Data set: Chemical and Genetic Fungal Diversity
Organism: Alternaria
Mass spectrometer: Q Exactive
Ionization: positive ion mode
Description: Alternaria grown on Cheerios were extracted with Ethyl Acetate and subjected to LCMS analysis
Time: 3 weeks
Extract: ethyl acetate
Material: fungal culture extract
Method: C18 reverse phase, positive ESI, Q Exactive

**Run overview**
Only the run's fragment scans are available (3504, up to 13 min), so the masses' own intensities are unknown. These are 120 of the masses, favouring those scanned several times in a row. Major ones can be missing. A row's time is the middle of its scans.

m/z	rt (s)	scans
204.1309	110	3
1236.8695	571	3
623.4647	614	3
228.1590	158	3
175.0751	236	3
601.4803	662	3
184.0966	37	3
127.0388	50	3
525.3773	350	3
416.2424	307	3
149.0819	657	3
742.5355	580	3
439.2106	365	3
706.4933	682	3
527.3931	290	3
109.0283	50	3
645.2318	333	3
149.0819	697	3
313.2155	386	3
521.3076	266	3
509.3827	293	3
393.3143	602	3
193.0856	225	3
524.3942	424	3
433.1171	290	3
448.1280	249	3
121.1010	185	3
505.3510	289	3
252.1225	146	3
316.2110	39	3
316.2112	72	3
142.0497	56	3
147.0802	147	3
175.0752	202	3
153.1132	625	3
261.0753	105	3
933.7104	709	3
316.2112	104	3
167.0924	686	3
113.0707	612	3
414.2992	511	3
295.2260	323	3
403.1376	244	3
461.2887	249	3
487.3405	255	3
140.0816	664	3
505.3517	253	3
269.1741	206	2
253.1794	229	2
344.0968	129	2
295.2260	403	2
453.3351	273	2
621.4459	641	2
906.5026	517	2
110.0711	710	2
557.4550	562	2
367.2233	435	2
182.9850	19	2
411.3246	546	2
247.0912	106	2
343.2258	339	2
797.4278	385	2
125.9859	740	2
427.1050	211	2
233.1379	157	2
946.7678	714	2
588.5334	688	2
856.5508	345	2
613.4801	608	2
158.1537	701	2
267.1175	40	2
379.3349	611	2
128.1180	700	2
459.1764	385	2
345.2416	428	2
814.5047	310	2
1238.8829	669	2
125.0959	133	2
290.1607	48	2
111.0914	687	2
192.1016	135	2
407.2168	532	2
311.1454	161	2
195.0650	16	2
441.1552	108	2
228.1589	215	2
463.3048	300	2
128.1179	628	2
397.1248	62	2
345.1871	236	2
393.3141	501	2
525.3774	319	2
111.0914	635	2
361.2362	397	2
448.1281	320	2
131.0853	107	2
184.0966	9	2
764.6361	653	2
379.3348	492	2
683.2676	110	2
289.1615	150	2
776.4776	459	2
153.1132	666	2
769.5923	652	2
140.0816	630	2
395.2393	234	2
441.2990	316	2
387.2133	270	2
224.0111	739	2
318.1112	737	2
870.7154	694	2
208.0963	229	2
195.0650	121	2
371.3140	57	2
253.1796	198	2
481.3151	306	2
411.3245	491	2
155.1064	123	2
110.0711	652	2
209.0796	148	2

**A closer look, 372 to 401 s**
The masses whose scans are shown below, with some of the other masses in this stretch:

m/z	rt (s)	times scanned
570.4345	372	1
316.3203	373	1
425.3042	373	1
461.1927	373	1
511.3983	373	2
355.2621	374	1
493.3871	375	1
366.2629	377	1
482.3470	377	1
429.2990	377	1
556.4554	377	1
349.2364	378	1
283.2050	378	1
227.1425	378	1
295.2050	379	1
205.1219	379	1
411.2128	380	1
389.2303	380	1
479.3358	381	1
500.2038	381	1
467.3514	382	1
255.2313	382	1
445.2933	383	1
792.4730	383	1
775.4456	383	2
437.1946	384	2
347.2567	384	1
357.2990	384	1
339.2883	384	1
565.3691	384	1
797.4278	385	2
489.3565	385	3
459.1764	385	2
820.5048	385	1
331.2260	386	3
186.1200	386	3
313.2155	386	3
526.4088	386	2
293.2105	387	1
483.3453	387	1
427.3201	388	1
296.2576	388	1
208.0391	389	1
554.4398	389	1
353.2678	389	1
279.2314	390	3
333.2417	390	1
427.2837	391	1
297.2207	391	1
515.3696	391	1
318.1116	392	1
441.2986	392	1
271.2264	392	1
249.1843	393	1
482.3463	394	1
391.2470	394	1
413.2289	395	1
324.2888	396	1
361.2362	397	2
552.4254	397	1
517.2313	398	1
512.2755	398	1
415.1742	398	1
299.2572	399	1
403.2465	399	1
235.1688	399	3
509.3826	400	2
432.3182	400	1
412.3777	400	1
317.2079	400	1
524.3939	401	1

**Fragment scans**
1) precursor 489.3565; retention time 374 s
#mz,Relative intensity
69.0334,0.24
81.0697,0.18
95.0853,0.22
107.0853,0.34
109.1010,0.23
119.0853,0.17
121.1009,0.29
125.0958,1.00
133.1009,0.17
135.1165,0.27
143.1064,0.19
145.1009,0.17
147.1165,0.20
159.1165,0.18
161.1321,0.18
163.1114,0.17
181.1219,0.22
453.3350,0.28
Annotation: Ion formula C30H49O5+; adduct and structure open. Likely class: Prenol lipids.
Annotated peaks:
- 453.3350 C30H45O3+ (2 H2O lost)
- 181.1219 C11H17O2+
- 163.1114 C11H15O+
- 161.1321 C12H17+
- 159.1165 C12H15+
- 147.1165 C11H15+
- 145.1009 C11H13+
- 143.1064 C8H15O2+
- 135.1165 C10H15+
- 133.1009 C10H13+
- 125.0958 C8H13O+
- 119.0853 C9H11+
- 109.1010 C8H13+
- 107.0853 C8H11+
- 95.0853 C7H11+
- 81.0697 C6H9+
- 69.0334 C4H5O+

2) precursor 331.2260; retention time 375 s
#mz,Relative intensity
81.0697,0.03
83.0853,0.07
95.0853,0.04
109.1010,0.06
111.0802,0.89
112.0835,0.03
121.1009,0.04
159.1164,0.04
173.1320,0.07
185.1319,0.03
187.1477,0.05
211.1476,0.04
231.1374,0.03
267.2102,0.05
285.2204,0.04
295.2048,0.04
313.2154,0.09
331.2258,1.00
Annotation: Ion formula C21H31O3+; adduct and structure open.
Annotated peaks:
- 331.2258 C21H31O3+ (precursor)
- 313.2154 C21H29O2+ (H2O lost)
- 295.2048 C21H27O+ (2 H2O lost)
- 285.2204 C20H29O+ (CH2O2 lost)
- 267.2102 C20H27+ (CH2O2 + H2O lost)
- 211.1476 C16H19+
- 187.1477 C14H19+
- 173.1320 C13H17+
- 159.1164 C12H15+
- 111.0802 C7H11O+
- 109.1010 C8H13+
- 95.0853 C7H11+
- 83.0853 C6H11+

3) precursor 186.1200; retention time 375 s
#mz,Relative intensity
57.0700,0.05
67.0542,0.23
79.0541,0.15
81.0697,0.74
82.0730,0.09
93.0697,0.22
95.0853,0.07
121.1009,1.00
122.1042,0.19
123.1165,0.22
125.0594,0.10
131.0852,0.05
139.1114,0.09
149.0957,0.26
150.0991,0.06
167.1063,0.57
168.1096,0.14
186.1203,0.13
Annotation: Likely formula C10H16O3 ([M+H]+, ion C10H17O3+). What was isolated is the M+1 isotope of that ion.

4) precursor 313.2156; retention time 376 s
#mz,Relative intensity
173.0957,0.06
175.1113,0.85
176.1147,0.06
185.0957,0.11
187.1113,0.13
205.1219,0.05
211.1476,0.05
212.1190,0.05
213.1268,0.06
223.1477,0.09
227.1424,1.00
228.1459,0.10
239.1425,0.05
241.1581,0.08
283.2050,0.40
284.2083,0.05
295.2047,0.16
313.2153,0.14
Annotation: Ion formula C21H29O2+; adduct and structure open.
Annotated peaks:
- 313.2153 C21H29O2+ (precursor)
- 295.2047 C21H27O+ (H2O lost)
- 283.2050 C20H27O+ (CH2O lost)
- 241.1581 C17H21O+ (C4H8O lost)
- 239.1425 C17H19O+ (C4H10O lost)
- 227.1424 C16H19O+ (C5H10O lost)
- 223.1477 C17H19+ (C4H10O2 lost)
- 213.1268 C15H17O+
- 211.1476 C16H19+
- 205.1219 C13H17O2+
- 187.1113 C13H15O+
- 185.0957 C13H13O+
- 175.1113 C12H15O+
- 173.0957 C12H13O+

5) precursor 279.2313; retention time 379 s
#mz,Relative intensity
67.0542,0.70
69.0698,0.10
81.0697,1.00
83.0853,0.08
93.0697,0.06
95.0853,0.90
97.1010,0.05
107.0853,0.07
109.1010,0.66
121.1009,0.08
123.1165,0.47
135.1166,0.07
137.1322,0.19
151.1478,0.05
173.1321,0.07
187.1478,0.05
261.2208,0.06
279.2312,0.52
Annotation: Ion formula C18H31O2+; adduct and structure open. Likely class: Fatty Acyls.
Annotated peaks:
- 279.2312 C18H31O2+ (precursor)
- 261.2208 C18H29O+ (H2O lost)
- 151.1478 C11H19+
- 137.1322 C10H17+
- 135.1166 C10H15+
- 123.1165 C9H15+
- 109.1010 C8H13+
- 107.0853 C8H11+
- 97.1010 C7H13+
- 95.0853 C7H11+
- 93.0697 C7H9+
- 83.0853 C6H11+
- 81.0697 C6H9+
- 69.0698 C5H9+
- 67.0542 C5H7+

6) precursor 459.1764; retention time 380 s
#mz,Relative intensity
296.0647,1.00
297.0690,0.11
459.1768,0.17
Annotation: Likely formula C26H28O6 ([M+Na]+, ion C26H28NaO6+).
Annotated peaks:
- 459.1768 C26H28NaO6+ (precursor)
- 296.0647 C15H13NaO5+•

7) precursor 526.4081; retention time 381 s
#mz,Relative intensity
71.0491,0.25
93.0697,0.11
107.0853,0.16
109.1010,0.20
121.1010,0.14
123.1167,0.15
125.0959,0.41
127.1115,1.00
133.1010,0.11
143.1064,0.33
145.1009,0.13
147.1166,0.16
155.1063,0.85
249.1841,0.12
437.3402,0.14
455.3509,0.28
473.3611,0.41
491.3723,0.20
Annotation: Likely formula C30H52O6 ([M+NH4]+, ion C30H56NO6+).
Annotated peaks:
- 491.3723 C30H51O5+ (H2O + NH3 lost)
- 473.3611 C30H49O4+ (2 H2O + NH3 lost)
- 455.3509 C30H47O3+
- 437.3402 C30H45O2+
- 249.1841 C16H25O2+
- 155.1063 C9H15O2+
- 147.1166 C11H15+
- 145.1009 C11H13+
- 143.1064 C8H15O2+
- 133.1010 C10H13+
- 127.1115 C8H15O+
- 125.0959 C8H13O+
- 123.1167 C9H15+
- 109.1010 C8H13+
- 107.0853 C8H11+
- 93.0697 C7H9+
- 71.0491 C4H7O+

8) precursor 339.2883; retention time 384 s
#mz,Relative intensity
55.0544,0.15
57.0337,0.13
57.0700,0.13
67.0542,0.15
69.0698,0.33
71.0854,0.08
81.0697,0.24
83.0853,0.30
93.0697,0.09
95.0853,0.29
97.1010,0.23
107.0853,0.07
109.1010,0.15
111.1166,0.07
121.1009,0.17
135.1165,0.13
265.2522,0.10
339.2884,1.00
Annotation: Ion formula C21H39O3+; adduct and structure open. Likely class: Glycerolipids.
Annotated peaks:
- 339.2884 C21H39O3+ (precursor)
- 265.2522 C18H33O+ (C3H6O2 lost)
- 135.1165 C10H15+
- 111.1166 C8H15+
- 109.1010 C8H13+
- 107.0853 C8H11+
- 97.1010 C7H13+
- 95.0853 C7H11+
- 93.0697 C7H9+
- 83.0853 C6H11+
- 81.0697 C6H9+
- 71.0854 C5H11+
- 69.0698 C5H9+
- 67.0542 C5H7+
- 57.0700 C4H9+
- 57.0337 C3H5O+
- 55.0544 C4H7+

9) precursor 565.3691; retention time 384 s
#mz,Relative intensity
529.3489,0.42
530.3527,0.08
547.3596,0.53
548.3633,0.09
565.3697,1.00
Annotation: Likely formula C30H54O8 ([M+Na]+, ion C30H54NaO8+).
Annotated peaks:
- 565.3697 C30H54NaO8+ (precursor)
- 547.3596 C30H52NaO7+ (H2O lost)

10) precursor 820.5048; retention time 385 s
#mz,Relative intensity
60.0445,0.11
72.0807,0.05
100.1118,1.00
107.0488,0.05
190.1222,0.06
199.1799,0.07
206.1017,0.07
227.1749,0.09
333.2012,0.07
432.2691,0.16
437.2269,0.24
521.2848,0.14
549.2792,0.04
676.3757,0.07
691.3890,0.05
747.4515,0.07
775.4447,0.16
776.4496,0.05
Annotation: Low-mass fragments fit 107.0488 C7H7O+, 100.1118 C6H14N+, 60.0445 C2H6NO+. No formula scored well. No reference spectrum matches.

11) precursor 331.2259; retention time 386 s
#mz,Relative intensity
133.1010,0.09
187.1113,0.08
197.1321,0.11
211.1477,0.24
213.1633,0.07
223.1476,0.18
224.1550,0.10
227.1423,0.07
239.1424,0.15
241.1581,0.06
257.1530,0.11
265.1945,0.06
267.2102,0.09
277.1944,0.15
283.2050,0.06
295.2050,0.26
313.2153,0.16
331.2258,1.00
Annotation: Likely formula C21H30O3 ([M+H]+, ion C21H31O3+).
Annotated peaks:
- 331.2258 C21H31O3+ (precursor)
- 313.2153 C21H29O2+ (H2O lost)
- 295.2050 C21H27O+ (2 H2O lost)
- 283.2050 C20H27O+ (CH4O2 lost)
- 277.1944 C21H25+ (3 H2O lost)
- 267.2102 C20H27+ (CH2O2 + H2O lost)
- 265.1945 C20H25+
- 257.1530 C17H21O2+ (C4H10O lost)
- 241.1581 C17H21O+ (C4H10O2 lost)
- 227.1423 C16H19O+
- 224.1550 C17H20+•
- 213.1633 C16H21+
- 211.1477 C16H19+
- 197.1321 C15H17+
- 187.1113 C13H15O+
- 133.1010 C10H13+

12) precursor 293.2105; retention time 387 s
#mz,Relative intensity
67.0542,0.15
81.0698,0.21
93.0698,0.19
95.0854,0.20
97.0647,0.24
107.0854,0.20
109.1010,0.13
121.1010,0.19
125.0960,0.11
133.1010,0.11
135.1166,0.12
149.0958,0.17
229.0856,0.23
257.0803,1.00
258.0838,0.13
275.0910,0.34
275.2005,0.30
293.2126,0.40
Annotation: Ion formula C18H29O3+; adduct and structure open.
Annotated peaks:
- 293.2126 C18H29O3+ (precursor)
- 275.2005 C18H27O2+ (H2O lost)
- 149.0958 C10H13O+
- 135.1166 C10H15+
- 133.1010 C10H13+
- 125.0960 C8H13O+
- 109.1010 C8H13+
- 107.0854 C8H11+
- 97.0647 C6H9O+
- 95.0854 C7H11+
- 93.0698 C7H9+
- 81.0698 C6H9+
- 67.0542 C5H7+

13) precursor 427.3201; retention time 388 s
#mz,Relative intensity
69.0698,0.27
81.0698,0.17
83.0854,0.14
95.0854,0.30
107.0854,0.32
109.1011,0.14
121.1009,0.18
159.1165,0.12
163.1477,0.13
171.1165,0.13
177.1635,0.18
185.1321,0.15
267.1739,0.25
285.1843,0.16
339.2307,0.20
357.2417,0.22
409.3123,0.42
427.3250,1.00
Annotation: Low-mass fragments fit 171.1165 C13H15+, 163.1477 C12H19+, 159.1165 C12H15+, 109.1011 C8H13+, 107.0854 C8H11+, 95.0854 C7H11+, 83.0854 C6H11+, 81.0698 C6H9+, 69.0698 C5H9+. No formula scored well. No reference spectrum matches.

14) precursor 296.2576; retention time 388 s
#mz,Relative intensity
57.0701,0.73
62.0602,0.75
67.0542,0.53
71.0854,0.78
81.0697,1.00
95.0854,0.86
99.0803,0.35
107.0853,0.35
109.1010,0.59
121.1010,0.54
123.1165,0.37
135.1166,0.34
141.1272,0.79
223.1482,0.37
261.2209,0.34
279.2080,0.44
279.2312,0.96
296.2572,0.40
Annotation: Lipid: NAE 16:2 (C18H33NO2, [M+H]+).
Annotated peaks:
- 296.2572 C18H34NO2+ (precursor)
- 279.2312 C18H31O2+ (NH3 lost)
- 261.2209 C18H29O+ (H2O + NH3 lost)
- 141.1272 C9H17O+
- 135.1166 C10H15+
- 123.1165 C9H15+
- 109.1010 C8H13+
- 107.0853 C8H11+
- 99.0803 C6H11O+
- 95.0854 C7H11+
- 81.0697 C6H9+
- 71.0854 C5H11+
- 67.0542 C5H7+
- 62.0602 C2H8NO+
- 57.0701 C4H9+

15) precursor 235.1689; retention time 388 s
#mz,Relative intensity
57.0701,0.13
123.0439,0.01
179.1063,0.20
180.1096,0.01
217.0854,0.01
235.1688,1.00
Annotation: [M+H]+ of C15H22O2, probably 3,5-Ditert-butyl-4-hydroxybenzaldehyde, CC(C)(C)c1cc(C=O)cc(C(C)(C)C)c1O.
Candidates for C15H22O2 [M+H]+, with the chance of each:
- 3,5-Ditert-butyl-4-hydroxybenzaldehyde, CC(C)(C)c1cc(C=O)cc(C(C)(C)C)c1O 0.88
- 3,5-Di-tert-butylsalicylaldehyde, CC(C)(C)c1cc(C=O)c(O)c(C(C)(C)C)c1 0.06
- something else 0.06
Annotated peaks:
- 235.1688 C15H23O2+ (precursor)
- 179.1063 C11H15O2+ (C4H8 lost)
- 57.0701 C4H9+

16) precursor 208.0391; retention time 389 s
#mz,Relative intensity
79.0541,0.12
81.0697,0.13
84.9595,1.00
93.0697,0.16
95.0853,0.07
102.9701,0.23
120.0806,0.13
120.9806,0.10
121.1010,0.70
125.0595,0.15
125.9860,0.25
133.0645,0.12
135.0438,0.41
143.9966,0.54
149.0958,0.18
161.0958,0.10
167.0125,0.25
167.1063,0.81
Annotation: Probably not a sample metabolite as such: calcium adduct ion, CaC7H10N3O2+.

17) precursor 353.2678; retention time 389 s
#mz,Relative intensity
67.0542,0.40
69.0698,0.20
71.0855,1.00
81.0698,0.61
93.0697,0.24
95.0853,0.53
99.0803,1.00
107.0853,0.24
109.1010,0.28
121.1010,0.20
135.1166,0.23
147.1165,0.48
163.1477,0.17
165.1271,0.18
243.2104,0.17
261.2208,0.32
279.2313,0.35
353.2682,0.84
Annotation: Ion formula C21H37O4+; adduct and structure open.
Annotated peaks:
- 353.2682 C21H37O4+ (precursor)
- 279.2313 C18H31O2+ (C3H6O2 lost)
- 261.2208 C18H29O+ (C3H8O3 lost)
- 243.2104 C18H27+
- 165.1271 C11H17O+
- 163.1477 C12H19+
- 147.1165 C11H15+
- 135.1166 C10H15+
- 109.1010 C8H13+
- 107.0853 C8H11+
- 99.0803 C6H11O+
- 95.0853 C7H11+
- 93.0697 C7H9+
- 81.0698 C6H9+
- 71.0855 C5H11+
- 69.0698 C5H9+
- 67.0542 C5H7+

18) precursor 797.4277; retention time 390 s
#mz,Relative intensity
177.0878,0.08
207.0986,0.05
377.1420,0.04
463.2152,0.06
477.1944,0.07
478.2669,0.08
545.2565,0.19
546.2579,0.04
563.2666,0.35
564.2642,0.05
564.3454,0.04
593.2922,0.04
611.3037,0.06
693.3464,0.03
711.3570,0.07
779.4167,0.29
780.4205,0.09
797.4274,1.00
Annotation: Precursor loses H2O to 779.4167. No formula scored well. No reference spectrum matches.

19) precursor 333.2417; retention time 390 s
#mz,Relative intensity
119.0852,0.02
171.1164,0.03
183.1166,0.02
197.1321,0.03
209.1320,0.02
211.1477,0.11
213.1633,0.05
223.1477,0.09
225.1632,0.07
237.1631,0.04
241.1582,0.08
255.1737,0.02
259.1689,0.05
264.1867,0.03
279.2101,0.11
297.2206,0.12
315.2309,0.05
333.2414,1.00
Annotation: Likely formula C21H32O3 ([M+H]+, ion C21H33O3+).
Annotated peaks:
- 333.2414 C21H33O3+ (precursor)
- 315.2309 C21H31O2+ (H2O lost)
- 297.2206 C21H29O+ (2 H2O lost)
- 279.2101 C21H27+ (3 H2O lost)
- 264.1867 C20H24+•
- 259.1689 C17H23O2+ (C4H10O lost)
- 255.1737 C18H23O+
- 237.1631 C18H21+
- 213.1633 C16H21+
- 183.1166 C14H15+
- 171.1164 C13H15+
- 119.0852 C9H11+

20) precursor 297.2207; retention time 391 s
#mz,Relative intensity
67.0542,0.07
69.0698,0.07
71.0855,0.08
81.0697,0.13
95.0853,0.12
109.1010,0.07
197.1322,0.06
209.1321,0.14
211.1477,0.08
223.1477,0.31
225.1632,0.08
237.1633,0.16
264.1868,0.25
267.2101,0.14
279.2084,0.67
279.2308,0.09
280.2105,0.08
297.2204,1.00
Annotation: Comes out with scan 19, and the two masses fit one molecule, C21H32O3, as [M+H]+ there and [M+H-2H2O]+ here. So this ion is probably C21H29O+.
Annotated peaks:
- 297.2204 C21H29O+ (precursor)
- 267.2101 C20H27+ (CH2O lost)
- 264.1868 C20H24+•
- 237.1633 C18H21+ (C3H8O lost)
- 225.1632 C17H21+ (C4H8O lost)
- 223.1477 C17H19+ (C4H10O lost)
- 211.1477 C16H19+ (C5H10O lost)
- 209.1321 C16H17+ (C5H12O lost)
- 197.1322 C15H17+
- 109.1010 C8H13+
- 95.0853 C7H11+
- 81.0697 C6H9+
- 71.0855 C5H11+
- 69.0698 C5H9+
- 67.0542 C5H7+

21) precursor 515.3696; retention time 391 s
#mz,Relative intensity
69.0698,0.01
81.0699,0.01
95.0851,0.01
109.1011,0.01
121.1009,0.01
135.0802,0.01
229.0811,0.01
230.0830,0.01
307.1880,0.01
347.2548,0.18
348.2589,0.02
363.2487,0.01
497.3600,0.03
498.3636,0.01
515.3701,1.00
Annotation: Likely formula C30H52O5 ([M+Na]+, ion C30H52NaO5+). Likely class: Prenol lipids.
Annotated peaks:
- 515.3701 C30H52NaO5+ (precursor)
- 497.3600 C30H50NaO4+ (H2O lost)
- 363.2487 C20H36NaO4+
- 347.2548 C20H36NaO3+
- 307.1880 C16H28NaO4+
- 135.0802 C9H11O+
- 95.0851 C7H11+
- 81.0699 C6H9+

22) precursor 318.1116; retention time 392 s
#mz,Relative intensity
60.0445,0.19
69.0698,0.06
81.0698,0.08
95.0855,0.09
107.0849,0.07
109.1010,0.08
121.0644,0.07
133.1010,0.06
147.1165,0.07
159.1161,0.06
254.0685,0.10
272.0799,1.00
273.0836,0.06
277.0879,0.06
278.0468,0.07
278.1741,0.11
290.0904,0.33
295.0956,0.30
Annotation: Low-mass fragments fit 147.1165 C11H15+, 133.1010 C10H13+, 121.0644 C8H9O+, 109.1010 C8H13+, 107.0849 C8H11+, 95.0855 C7H11+, 81.0698 C6H9+, 69.0698 C5H9+, 60.0445 C2H6NO+. No formula scored well. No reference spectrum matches.

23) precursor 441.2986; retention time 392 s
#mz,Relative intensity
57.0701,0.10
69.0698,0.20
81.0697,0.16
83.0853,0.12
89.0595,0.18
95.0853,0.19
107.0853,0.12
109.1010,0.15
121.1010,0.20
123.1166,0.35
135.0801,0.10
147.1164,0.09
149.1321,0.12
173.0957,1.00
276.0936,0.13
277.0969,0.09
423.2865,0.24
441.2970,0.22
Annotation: Ion formula C28H41O4+; adduct and structure open. Likely class: Steroids and steroid derivatives.
Annotated peaks:
- 441.2970 C28H41O4+ (precursor)
- 173.0957 C12H13O+
- 149.1321 C11H17+
- 147.1164 C11H15+
- 135.0801 C9H11O+
- 123.1166 C9H15+
- 109.1010 C8H13+
- 107.0853 C8H11+
- 95.0853 C7H11+
- 83.0853 C6H11+
- 81.0697 C6H9+
- 69.0698 C5H9+
- 57.0701 C4H9+

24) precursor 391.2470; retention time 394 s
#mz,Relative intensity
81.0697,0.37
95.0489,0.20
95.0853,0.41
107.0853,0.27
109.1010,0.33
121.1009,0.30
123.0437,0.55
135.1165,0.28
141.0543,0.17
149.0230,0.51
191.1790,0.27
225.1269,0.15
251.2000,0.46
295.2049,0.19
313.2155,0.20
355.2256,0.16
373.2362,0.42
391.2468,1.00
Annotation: Ion formula C23H35O5+; adduct and structure open. Likely class: Prenol lipids.
Annotated peaks:
- 391.2468 C23H35O5+ (precursor)
- 373.2362 C23H33O4+ (H2O lost)
- 355.2256 C23H31O3+ (2 H2O lost)
- 313.2155 C21H29O2+ (C2H6O3 lost)
- 295.2049 C21H27O+
- 251.2000 C16H27O2+
- 191.1790 C14H23+
- 149.0230 C8H5O3+
- 141.0543 C7H9O3+
- 135.1165 C10H15+
- 123.0437 C7H7O2+
- 109.1010 C8H13+
- 107.0853 C8H11+
- 95.0853 C7H11+
- 95.0489 C6H7O+
- 81.0697 C6H9+

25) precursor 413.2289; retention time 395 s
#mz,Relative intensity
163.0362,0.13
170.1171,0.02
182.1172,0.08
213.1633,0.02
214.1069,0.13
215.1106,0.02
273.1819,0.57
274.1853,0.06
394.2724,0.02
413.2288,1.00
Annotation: [M+Na]+ of C23H34O5; a weak lead is Tricycloalternarene D, CC(=O)COC(C)CCCC(C)C1=CCC2(C)OC3=C(CC12)C(=O)C(O)CC3 or something close to it.
Candidates for C23H34O5 [M+Na]+, with the chance of each:
- Tricycloalternarene D, CC(=O)COC(C)CCCC(C)C1=CCC2(C)OC3=C(CC12)C(=O)C(O)CC3 0.42
- CC(=O)OCC(C)CCCC(C)C1=CCC2(C)OC3=C(CC12)C(=O)C(O)CC3 0.10
- something else 0.48
Annotated peaks:
- 413.2288 C23H34NaO5+ (precursor)
- 273.1819 C16H26NaO2+
- 163.0362 C7H8NaO3+

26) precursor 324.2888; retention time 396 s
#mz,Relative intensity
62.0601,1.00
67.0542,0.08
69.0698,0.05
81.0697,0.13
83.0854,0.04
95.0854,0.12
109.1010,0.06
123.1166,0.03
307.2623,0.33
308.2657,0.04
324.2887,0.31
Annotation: Lipid NAE 18:2 (C20H37NO2, [M+H]+); chains and positions are not fixed.
Annotated peaks:
- 324.2887 C20H38NO2+ (precursor)
- 307.2623 C20H35O2+ (NH3 lost)
- 109.1010 C8H13+
- 95.0854 C7H11+
- 81.0697 C6H9+
- 69.0698 C5H9+
- 67.0542 C5H7+
- 62.0601 C2H8NO+

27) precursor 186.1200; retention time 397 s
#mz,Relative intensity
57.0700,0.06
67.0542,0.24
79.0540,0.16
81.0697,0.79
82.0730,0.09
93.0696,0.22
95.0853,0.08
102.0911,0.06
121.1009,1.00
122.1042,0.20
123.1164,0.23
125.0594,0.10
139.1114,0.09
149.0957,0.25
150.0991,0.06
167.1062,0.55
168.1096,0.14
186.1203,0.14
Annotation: Likely formula C10H16O3 ([M+H]+, ion C10H17O3+). What was isolated is the M+1 isotope of that ion.

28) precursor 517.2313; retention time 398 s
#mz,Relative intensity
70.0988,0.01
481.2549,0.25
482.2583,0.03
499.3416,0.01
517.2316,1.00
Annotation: Likely formula C27H39ClO6 ([M+Na]+, ion C27H39ClNaO6+).
Annotated peaks:
- 517.2316 C27H39ClNaO6+ (precursor)
- 481.2549 C27H38NaO6+ (HCl lost)

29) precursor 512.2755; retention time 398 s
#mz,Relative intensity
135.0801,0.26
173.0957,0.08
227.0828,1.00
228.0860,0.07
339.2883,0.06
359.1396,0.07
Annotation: Elutes with scan 28, and together they fit one molecule, C27H39ClO6, as [M+Na]+ there and [M+NH4]+ here. That would make the ion C27H43ClNO6+.
Candidates for C27H39ClO6 [M+NH4]+, with the chance of each:
- CCCCOCCOCC(O)COc1ccc(C(C)(C)c2ccc(OCC(O)CCl)cc2)cc1 (in silico) 0.19
- something else 0.81
Annotated peaks:
- 339.2883 C21H39O3+
- 227.0828 C12H16ClO2+
- 173.0957 C12H13O+
- 135.0801 C9H11O+

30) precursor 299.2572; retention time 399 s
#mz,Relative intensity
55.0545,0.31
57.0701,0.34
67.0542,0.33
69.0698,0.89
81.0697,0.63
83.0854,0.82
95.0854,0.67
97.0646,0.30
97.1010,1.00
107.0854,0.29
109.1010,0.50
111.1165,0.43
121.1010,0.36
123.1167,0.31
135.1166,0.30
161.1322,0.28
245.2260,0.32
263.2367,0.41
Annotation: Ion formula C18H35O3+; adduct and structure open.
Annotated peaks:
- 263.2367 C18H31O+ (2 H2O lost)
- 245.2260 C18H29+ (3 H2O lost)
- 161.1322 C12H17+
- 135.1166 C10H15+
- 123.1167 C9H15+
- 111.1165 C8H15+
- 109.1010 C8H13+
- 107.0854 C8H11+
- 97.1010 C7H13+
- 97.0646 C6H9O+
- 95.0854 C7H11+
- 83.0854 C6H11+
- 81.0697 C6H9+
- 69.0698 C5H9+
- 67.0542 C5H7+
- 57.0701 C4H9+
- 55.0545 C4H7+

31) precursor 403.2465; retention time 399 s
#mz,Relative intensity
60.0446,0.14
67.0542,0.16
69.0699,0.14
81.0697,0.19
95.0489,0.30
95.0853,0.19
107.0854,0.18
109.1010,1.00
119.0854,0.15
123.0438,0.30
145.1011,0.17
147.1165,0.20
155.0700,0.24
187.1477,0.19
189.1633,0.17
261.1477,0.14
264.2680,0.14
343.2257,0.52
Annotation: Likely formula C24H34O5 ([M+H]+, ion C24H35O5+). Likely class: Prenol lipids.
Annotated peaks:
- 343.2257 C22H31O3+ (C2H4O2 lost)
- 261.1477 C16H21O3+
- 189.1633 C14H21+
- 187.1477 C14H19+
- 155.0700 C8H11O3+
- 147.1165 C11H15+
- 145.1011 C11H13+
- 123.0438 C7H7O2+
- 119.0854 C9H11+
- 109.1010 C8H13+
- 107.0854 C8H11+
- 95.0853 C7H11+
- 95.0489 C6H7O+
- 81.0697 C6H9+
- 69.0699 C5H9+
- 67.0542 C5H7+

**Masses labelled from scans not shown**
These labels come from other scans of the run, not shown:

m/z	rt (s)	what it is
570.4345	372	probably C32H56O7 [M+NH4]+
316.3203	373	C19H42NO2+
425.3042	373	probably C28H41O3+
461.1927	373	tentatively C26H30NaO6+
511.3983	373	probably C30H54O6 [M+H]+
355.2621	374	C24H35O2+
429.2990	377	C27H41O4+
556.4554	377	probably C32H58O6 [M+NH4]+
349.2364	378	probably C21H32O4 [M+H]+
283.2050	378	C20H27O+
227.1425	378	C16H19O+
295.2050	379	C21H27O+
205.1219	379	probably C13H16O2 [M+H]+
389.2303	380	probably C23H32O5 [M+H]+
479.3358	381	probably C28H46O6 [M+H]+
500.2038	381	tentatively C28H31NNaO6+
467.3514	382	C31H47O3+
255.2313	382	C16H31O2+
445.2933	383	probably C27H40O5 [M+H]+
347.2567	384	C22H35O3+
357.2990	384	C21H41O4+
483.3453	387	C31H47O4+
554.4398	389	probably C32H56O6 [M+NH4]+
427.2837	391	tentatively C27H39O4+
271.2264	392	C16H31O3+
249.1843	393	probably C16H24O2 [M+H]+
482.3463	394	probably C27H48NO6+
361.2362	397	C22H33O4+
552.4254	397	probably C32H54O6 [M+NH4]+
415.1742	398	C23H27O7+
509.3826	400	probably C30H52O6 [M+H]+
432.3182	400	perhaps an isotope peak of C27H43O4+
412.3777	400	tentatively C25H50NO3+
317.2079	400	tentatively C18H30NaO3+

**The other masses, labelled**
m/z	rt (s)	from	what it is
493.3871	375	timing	probably [M+H-H2O]+ of the molecule that gives 511.3983 (C30H54O6)
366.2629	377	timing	probably [M+NH4]+ of the molecule that gives 349.2364 (C21H32O4)
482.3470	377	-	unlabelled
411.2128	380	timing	probably [M+Na]+ of the molecule that gives 389.2303 (C23H32O5)
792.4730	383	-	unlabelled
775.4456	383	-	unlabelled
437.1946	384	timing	probably [M+H]+ of the molecule that gives 459.1764 (C26H28O6)
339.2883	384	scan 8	C21H39O3+
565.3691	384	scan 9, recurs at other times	probably C30H54O8 [M+Na]+ (perhaps background, or a peak's tail)
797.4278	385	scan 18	unlabelled
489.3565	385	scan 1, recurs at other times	C30H49O5+ (perhaps background, or a peak's tail)
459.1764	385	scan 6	probably C26H28O6 [M+Na]+
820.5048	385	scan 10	unlabelled
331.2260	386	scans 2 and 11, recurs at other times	probably C21H30O3 [M+H]+ (perhaps background, or a peak's tail)
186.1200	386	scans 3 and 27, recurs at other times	perhaps an isotope peak of C10H17O3+ (perhaps background, or a peak's tail)
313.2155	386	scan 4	C21H29O2+
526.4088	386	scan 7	probably C30H52O6 [M+NH4]+
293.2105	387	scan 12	C18H29O3+
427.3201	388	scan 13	unlabelled
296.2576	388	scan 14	NAE 16:2, C18H33NO2 [M+H]+
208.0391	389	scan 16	probably a calcium adduct ion
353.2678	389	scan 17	C21H37O4+
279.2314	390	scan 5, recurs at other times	C18H31O2+ (perhaps background, or a peak's tail)
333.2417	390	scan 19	probably C21H32O3 [M+H]+
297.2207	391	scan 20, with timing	probably [M+H-2H2O]+ of the molecule that gives 333.2417 (C21H32O3)
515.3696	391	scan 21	probably C30H52O5 [M+Na]+
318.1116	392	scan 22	unlabelled
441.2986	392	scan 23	C28H41O4+
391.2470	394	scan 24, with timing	probably [M+H]+ of the molecule that gives 413.2289 (tentatively Tricycloalternarene D or an isomer)
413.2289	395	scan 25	tentatively Tricycloalternarene D or an isomer, C23H34O5 [M+Na]+
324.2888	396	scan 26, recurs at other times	NAE 18:2, C20H37NO2 [M+H]+ (perhaps background, or a peak's tail)
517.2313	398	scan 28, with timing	probably [M+Na]+ of the molecule that gives 512.2755 (C27H39ClO6)
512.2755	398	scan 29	probably C27H39ClO6 [M+NH4]+
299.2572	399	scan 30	C18H35O3+
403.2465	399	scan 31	probably C24H34O5 [M+H]+
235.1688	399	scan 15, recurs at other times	likely 3,5-Ditert-butyl-4-hydroxybenzaldehyde, C15H22O2 [M+H]+, usually a lab contaminant (perhaps background, or a peak's tail)
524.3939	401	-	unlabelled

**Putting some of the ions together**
- At 373 s, 2 masses probably come from one molecule, C30H54O6: 511.3983 [M+H]+ and 493.3871 [M+H-H2O]+.
- At 378 s, 2 masses probably come from one molecule, C21H32O4: 349.2364 [M+H]+ and 366.2629 [M+NH4]+.
- At 380 s, 2 masses probably come from one molecule, C23H32O5: 389.2303 [M+H]+ and 411.2128 [M+Na]+.
- At 385 s, 2 masses probably come from one molecule, C26H28O6: 459.1764 [M+Na]+ and 437.1946 [M+H]+.
- At 390 s, 2 masses probably come from one molecule, C21H32O3: 333.2417 [M+H]+ and 297.2207 [M+H-2H2O]+.
- At 395 s, 2 masses probably come from one molecule, tentatively Tricycloalternarene D or an isomer (C23H34O5): 413.2289 [M+Na]+ and 391.2470 [M+H]+.
- At 398 s, 2 masses probably come from one molecule, C27H39ClO6: 512.2755 [M+NH4]+ and 517.2313 [M+Na]+.